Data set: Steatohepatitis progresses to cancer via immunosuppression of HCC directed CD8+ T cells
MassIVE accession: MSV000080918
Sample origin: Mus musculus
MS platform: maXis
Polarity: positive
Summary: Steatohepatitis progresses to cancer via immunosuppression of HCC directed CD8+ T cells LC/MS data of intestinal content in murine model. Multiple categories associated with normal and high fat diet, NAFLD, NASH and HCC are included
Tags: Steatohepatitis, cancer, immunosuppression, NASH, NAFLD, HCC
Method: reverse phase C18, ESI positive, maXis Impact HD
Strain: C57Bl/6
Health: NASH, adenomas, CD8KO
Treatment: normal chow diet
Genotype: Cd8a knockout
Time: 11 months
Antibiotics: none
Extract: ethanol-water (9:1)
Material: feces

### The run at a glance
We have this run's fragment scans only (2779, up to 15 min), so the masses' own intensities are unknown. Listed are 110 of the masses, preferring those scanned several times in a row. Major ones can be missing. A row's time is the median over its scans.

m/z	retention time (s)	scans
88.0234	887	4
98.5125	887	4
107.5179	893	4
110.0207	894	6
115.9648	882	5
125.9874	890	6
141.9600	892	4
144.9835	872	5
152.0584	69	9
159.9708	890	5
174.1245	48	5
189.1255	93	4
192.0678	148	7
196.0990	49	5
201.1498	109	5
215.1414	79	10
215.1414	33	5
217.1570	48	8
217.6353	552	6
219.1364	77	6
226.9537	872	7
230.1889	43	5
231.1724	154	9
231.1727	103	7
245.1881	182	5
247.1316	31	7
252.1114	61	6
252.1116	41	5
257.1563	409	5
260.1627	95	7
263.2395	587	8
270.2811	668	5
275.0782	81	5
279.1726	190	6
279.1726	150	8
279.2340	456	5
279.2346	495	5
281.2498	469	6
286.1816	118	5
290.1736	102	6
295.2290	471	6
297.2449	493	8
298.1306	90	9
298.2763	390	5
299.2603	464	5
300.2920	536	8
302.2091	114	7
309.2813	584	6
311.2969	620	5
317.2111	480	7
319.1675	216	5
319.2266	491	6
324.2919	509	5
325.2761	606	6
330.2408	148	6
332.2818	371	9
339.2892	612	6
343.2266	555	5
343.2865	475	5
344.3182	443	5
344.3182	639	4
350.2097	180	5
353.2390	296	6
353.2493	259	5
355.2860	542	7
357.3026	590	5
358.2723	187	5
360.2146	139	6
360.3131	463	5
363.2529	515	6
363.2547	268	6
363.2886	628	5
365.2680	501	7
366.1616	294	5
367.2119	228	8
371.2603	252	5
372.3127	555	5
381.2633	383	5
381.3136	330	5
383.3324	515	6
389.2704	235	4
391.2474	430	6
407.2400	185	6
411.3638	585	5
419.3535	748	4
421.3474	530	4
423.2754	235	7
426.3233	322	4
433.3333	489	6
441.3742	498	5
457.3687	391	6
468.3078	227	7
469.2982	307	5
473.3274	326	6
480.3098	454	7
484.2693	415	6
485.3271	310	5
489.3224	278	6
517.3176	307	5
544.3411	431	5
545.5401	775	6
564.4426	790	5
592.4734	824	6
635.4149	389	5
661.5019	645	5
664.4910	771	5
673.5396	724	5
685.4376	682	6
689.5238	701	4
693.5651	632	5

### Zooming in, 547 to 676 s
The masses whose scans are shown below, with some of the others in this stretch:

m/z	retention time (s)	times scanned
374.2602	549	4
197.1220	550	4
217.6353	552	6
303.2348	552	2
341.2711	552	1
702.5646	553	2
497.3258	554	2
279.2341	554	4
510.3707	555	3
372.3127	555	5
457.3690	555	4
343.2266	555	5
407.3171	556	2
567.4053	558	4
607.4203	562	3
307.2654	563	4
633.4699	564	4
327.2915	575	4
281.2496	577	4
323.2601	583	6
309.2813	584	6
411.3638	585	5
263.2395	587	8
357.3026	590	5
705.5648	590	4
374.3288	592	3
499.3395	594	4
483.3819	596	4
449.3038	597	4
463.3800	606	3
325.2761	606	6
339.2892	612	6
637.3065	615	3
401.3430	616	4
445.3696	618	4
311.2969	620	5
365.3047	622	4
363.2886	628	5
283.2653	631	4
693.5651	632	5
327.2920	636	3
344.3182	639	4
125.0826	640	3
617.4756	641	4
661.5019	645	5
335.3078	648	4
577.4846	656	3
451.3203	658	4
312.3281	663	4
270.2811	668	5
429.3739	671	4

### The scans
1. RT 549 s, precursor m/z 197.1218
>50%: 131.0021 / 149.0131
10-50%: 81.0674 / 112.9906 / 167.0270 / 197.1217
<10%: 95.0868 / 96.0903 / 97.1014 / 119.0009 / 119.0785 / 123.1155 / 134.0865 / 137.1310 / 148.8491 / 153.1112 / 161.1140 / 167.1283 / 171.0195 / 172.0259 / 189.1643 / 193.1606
Unknown.

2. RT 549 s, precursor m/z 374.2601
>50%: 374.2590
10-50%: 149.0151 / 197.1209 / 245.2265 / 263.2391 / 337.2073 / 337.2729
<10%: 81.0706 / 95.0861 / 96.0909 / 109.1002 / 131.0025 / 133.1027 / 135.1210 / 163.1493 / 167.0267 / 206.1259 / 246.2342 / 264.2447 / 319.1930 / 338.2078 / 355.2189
Small ions: 163.1493 C12H19+, 133.1027 C10H13+, 95.0861 C7H11+, 81.0706 C6H9+.

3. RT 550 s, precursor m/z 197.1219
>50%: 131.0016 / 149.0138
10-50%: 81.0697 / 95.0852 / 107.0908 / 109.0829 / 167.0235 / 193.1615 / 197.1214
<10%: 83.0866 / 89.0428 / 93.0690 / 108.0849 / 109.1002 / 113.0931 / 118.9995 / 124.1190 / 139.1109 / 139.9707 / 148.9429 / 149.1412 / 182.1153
No confident match or formula.

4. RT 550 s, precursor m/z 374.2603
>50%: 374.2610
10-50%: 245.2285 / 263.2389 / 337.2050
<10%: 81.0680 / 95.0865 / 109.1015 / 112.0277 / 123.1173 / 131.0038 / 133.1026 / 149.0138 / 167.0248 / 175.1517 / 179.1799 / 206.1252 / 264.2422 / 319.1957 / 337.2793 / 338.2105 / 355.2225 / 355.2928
Small ions: 133.1026 C10H13+, 123.1173 C9H15+, 109.1015 C8H13+, 95.0865 C7H11+.

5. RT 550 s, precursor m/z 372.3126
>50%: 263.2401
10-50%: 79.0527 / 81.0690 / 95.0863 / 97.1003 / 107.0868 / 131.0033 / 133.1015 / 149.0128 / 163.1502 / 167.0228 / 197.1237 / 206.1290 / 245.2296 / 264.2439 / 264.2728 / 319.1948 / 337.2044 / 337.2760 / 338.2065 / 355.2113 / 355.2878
C21H42NO4+; most likely C21H38O4 as [M+NH4]+. No structure assigned.

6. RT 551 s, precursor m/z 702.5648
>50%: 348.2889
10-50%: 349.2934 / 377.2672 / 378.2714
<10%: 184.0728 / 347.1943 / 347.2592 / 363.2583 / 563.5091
Best ion formula, uncertain: C43H76NO6+. A better scan would help confirm this.
Assigned peaks:
- 347.2592 C22H35O3+

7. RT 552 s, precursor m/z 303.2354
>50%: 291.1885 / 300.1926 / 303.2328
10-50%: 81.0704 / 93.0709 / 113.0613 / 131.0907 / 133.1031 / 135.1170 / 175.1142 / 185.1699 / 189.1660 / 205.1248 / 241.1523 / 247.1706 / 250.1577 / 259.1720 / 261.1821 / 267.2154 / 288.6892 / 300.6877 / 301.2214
Best ion formula, uncertain: C20H31O2+. A better scan would help confirm this. Some main peaks are unassigned, so the spectrum may be mixed.

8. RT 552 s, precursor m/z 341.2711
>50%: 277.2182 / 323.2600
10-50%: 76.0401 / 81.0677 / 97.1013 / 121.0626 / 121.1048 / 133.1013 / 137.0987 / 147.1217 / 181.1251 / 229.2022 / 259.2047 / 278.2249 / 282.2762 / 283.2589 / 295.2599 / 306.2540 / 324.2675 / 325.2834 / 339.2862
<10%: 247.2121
Best ion formula, uncertain: C20H37O4+.
Assigned peaks:
- 97.1013 C7H13+
- 133.1013 C10H13+
- 277.2182 C18H29O2+
- 323.2600 C20H35O3+ (H2O lost)

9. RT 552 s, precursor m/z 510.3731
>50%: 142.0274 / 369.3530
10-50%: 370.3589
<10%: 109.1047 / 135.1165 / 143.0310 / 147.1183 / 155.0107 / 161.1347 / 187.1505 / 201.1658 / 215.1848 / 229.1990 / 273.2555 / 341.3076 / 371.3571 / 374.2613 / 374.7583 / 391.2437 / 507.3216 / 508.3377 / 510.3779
[M+H]+ of C29H52NO4P; probably CC(C)CCCC(C)C1CCC2C3CC=C4CC(OP(=O)(O)OCCN)CCC4(C)C3CCC12C or a near isomer.
Possible structures for C29H52NO4P [M+H]+ (probability):
- 0.35 CC(C)CCCC(C)C1CCC2C3CC=C4CC(OP(=O)(O)OCCN)CCC4(C)C3CCC12C
- 0.65 something else
Assigned peaks:
- 142.0274 C2H9NO4P+
- 147.1183 C11H15+
- 161.1347 C12H17+
- 369.3530 C27H45+
- 510.3779 C29H53NO4P+ (precursor)

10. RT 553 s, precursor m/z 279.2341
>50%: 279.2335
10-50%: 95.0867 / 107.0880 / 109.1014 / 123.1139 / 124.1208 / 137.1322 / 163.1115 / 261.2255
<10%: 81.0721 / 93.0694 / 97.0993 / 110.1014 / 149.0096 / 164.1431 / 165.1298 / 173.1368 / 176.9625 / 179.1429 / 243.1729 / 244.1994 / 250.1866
Composition C18H31O2+; not identified further.

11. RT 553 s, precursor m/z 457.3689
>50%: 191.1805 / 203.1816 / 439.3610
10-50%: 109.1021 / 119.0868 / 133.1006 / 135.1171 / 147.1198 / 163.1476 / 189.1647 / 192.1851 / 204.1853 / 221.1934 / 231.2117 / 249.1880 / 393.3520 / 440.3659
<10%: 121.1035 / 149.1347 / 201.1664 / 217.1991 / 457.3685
Tentatively Oleanolic acid, CC1(C)CCC2(C(=O)O)CCC3(C)C(=CCC4C5(C)CCC(O)C(C)(C)C5CCC43C)C2C1 or a related isomer (C30H48O3, [M+H]+).
Possible structures for C30H48O3 [M+H]+ (probability):
- 0.20 Oleanolic acid, CC1(C)CCC2(C(=O)O)CCC3(C)C(=CCC4C5(C)CCC(O)C(C)(C)C5CCC43C)C2C1
- 0.12 Ursolic acid, CC1CCC2(C(=O)O)CCC3(C)C(=CCC4C5(C)CCC(O)C(C)(C)C5CCC43C)C2C1C
- 0.07 Katonic acid, CC1(C(=O)O)CCC2(C)CCC3(C)C(=CCC4C5(C)CCC(O)C(C)(C)C5CCC43C)C2C1
- 0.05 Ursolic acid (Malol), CC1CC(C(=O)O)C2CCC3(C)C(=CCC4C5(C)CCC(O)C(C)(C)C5CCC43C)C2C1C
- 0.05 Oleanolic Acid (Caryophyllin), CC1(C)CC(C(=O)O)C2CCC3(C)C(=CCC4C5(C)CCC(O)C(C)(C)C5CCC43C)C2C1
- 0.51 something else
Assigned peaks:
- 109.1021 C8H13+
- 119.0868 C9H11+
- 133.1006 C10H13+
- 135.1171 C10H15+
- 189.1647 C14H21+
- 191.1805 C14H23+
- 201.1664 C15H21+
- 203.1816 C15H23+
- 231.2117 C17H27+
- 249.1880 C16H25O2+
- 393.3520 C29H45+ (CH2O2 + H2O lost)
- 439.3610 C30H47O2+ (H2O lost)
- 457.3685 C30H49O3+ (precursor)

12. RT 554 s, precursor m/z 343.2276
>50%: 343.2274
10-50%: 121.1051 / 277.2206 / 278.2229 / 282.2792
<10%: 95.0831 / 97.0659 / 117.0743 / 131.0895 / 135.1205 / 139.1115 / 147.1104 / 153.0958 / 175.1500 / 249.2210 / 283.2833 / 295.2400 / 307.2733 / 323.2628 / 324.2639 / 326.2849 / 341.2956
Best ion formula, uncertain: C22H31O3+.

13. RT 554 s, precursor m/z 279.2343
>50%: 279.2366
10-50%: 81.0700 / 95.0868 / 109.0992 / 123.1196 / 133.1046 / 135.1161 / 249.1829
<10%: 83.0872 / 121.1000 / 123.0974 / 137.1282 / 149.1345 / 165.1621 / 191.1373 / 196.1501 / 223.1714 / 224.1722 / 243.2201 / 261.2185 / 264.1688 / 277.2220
Mass differences fit C4H8 to 223.1714. Small ions: 149.1345 C11H17+, 95.0868 C7H11+, 83.0872 C6H11+, 81.0700 C6H9+.

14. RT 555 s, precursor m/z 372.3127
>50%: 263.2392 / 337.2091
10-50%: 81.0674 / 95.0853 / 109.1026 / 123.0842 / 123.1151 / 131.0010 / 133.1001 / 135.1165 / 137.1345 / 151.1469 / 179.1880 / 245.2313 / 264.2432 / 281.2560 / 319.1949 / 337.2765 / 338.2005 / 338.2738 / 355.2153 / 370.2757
C21H42NO4+; most likely C21H38O4 as [M+NH4]+. No structure assigned.

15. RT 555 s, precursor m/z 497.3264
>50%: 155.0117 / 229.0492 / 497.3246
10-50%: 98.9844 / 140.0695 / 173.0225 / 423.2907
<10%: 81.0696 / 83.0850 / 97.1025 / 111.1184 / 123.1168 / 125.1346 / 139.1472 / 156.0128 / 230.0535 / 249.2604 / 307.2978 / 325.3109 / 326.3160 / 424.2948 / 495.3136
Probably LPG O-18:1, C24H49O8P, as [M+H]+.
Assigned peaks:
- 97.1025 C7H13+
- 98.9844 H4O4P+
- 111.1184 C8H15+
- 155.0117 C3H8O5P+
- 173.0225 C3H10O6P+
- 325.3109 C21H41O2+
- 423.2907 C21H44O6P+ (C3H6O2 lost)
- 497.3246 C24H50O8P+ (precursor)

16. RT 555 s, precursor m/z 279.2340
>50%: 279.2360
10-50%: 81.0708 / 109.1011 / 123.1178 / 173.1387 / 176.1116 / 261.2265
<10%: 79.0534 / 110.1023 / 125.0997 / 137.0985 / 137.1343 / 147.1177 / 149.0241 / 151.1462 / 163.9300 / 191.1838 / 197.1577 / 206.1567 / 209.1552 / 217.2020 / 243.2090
Composition C18H31O2+; not identified further.

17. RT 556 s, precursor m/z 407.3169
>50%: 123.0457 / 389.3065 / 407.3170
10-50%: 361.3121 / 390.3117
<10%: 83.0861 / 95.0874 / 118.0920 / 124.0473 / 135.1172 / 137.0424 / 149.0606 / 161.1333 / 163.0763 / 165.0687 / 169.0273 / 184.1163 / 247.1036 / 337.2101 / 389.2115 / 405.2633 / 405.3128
C25H43O4+; most likely C25H42O4 as [M+H]+. No structure assigned.
Possible structures for C25H42O4 [M+H]+ (probability):
- 0.10 O=C(O)CCCCCCCCCCCCCCCCCCc1cc(O)cc(O)c1 (in silico)
- 0.90 something else
Assigned peaks:
- 123.0457 C7H7O2+
- 135.1172 C10H15+
- 163.0763 C10H11O2+
- 361.3121 C24H41O2+ (CH2O2 lost)
- 389.3065 C25H41O3+ (H2O lost)
- 407.3170 C25H43O4+ (precursor)

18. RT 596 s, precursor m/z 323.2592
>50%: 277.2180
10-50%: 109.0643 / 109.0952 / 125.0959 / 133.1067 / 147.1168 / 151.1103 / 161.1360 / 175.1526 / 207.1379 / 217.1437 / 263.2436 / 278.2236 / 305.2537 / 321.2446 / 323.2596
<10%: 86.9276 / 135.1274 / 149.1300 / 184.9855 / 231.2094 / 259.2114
Composition C20H35O3+; not identified further.
Assigned peaks:
- 109.0643 C7H9O+
- 125.0959 C8H13O+
- 147.1168 C11H15+
- 207.1379 C13H19O2+
- 277.2180 C18H29O2+ (C2H6O lost)
- 323.2596 C20H35O3+ (precursor)

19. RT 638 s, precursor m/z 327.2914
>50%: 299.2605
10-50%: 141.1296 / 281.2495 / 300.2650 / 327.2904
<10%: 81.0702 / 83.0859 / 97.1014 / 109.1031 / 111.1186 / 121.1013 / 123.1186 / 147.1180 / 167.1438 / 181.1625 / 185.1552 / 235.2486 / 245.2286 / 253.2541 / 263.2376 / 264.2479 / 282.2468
C20H39O3+; most likely C20H38O3 as [M+H]+. No structure assigned.
Possible structures for C20H38O3 [M+H]+ (probability):
- 0.25 ethyl 10-oxooctadecanoate, CCCCCCCCC(=O)CCCCCCCCC(=O)OCC
- 0.75 something else
Assigned peaks:
- 81.0702 C6H9+
- 83.0859 C6H11+
- 97.1014 C7H13+
- 111.1186 C8H15+
- 123.1186 C9H15+
- 245.2286 C18H29+
- 253.2541 C17H33O+ (C3H6O2 lost)
- 263.2376 C18H31O+
- 281.2495 C18H33O2+ (C2H6O lost)
- 299.2605 C18H35O3+ (C2H4 lost)
- 327.2904 C20H39O3+ (precursor)

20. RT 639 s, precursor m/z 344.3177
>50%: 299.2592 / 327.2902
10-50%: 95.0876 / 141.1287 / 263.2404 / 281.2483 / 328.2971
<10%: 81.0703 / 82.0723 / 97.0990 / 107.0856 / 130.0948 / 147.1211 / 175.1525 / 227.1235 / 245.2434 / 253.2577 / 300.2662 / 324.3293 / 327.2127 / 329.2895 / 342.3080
Comes out with scan 19, and together they fit one molecule, C20H38O3, as [M+H]+ there and [M+NH4]+ here. That would make the ion C20H42NO3+.
Possible structures for C20H38O3 [M+NH4]+ (probability):
- 0.15 ethyl 10-oxooctadecanoate, CCCCCCCCC(=O)CCCCCCCCC(=O)OCC
- 0.85 something else
Assigned peaks:
- 81.0703 C6H9+
- 107.0856 C8H11+
- 141.1287 C9H17O+
- 263.2404 C18H31O+
- 281.2483 C18H33O2+
- 299.2592 C18H35O3+ (C2H7N lost)
- 327.2902 C20H39O3+ (NH3 lost)

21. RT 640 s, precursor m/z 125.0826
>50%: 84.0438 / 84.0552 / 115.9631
Composition C5H9N4+; not identified further.
Assigned peaks:
- 84.0552 C3H6N3+ (C2H3N lost)

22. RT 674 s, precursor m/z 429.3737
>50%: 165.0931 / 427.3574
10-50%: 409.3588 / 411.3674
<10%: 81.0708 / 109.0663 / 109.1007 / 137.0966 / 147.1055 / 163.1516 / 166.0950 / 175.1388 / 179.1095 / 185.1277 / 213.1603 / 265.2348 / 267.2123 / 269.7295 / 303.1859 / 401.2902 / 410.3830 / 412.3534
Composition C29H49O2+; not identified further.
Assigned peaks:
- 81.0708 C6H9+
- 109.0663 C7H9O+
- 109.1007 C8H13+
- 137.0966 C9H13O+
- 165.0931 C10H13O2+
- 411.3674 C29H47O+ (H2O lost)

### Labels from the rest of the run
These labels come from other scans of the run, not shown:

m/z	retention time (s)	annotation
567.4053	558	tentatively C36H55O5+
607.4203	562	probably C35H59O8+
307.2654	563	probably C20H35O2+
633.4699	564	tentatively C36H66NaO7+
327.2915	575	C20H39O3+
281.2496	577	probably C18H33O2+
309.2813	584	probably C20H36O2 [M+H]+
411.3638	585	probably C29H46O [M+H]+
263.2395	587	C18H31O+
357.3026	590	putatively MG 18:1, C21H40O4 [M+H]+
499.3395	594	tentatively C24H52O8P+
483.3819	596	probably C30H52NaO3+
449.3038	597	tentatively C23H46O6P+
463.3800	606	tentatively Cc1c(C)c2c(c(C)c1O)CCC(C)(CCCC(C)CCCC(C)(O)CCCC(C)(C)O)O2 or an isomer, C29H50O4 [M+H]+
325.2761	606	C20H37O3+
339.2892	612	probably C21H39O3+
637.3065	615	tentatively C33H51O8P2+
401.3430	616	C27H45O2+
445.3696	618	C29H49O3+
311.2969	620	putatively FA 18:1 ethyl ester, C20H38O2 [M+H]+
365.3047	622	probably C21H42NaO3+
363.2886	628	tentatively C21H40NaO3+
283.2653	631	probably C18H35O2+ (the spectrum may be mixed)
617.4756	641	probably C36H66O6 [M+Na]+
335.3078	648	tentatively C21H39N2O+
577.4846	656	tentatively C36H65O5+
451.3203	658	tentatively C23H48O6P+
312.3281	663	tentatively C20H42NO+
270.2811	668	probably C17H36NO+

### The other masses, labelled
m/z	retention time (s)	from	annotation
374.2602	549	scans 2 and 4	unknown
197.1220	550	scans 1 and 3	unknown
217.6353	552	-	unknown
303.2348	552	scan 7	tentatively C20H31O2+ (the spectrum may be mixed)
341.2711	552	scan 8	tentatively C20H37O4+
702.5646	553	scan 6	tentatively C43H76NO6+
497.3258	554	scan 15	likely LPG O-18:1, C24H49O8P [M+H]+
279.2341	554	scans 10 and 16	probably C18H31O2+
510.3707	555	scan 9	likely CC(C)CCCC(C)C1CCC2C3CC=C4CC(OP(=O)(O)OCCN)CCC4(C)C3CCC12C or an isomer, C29H52NO4P [M+H]+
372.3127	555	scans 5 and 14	probably C21H38O4 [M+NH4]+
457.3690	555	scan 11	tentatively Oleanolic acid or an isomer, C30H48O3 [M+H]+
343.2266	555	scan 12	tentatively C22H31O3+
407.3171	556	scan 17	probably C25H42O4 [M+H]+
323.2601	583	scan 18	C20H35O3+
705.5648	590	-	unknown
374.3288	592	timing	probably [M+NH4]+ of the molecule that gives 357.3026 (putatively MG 18:1)
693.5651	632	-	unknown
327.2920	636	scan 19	probably C20H38O3 [M+H]+
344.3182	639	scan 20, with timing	probably [M+NH4]+ of the molecule that gives 327.2920 (C20H38O3)
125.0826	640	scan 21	C5H9N4+
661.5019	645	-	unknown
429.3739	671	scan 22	C29H49O2+

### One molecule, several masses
- At 590 s, 2 masses probably come from one molecule, putatively MG 18:1 (C21H40O4): 357.3026 [M+H]+ and 374.3288 [M+NH4]+.
- At 636 s, 2 masses probably come from one molecule, C20H38O3: 327.2920 [M+H]+ and 344.3182 [M+NH4]+.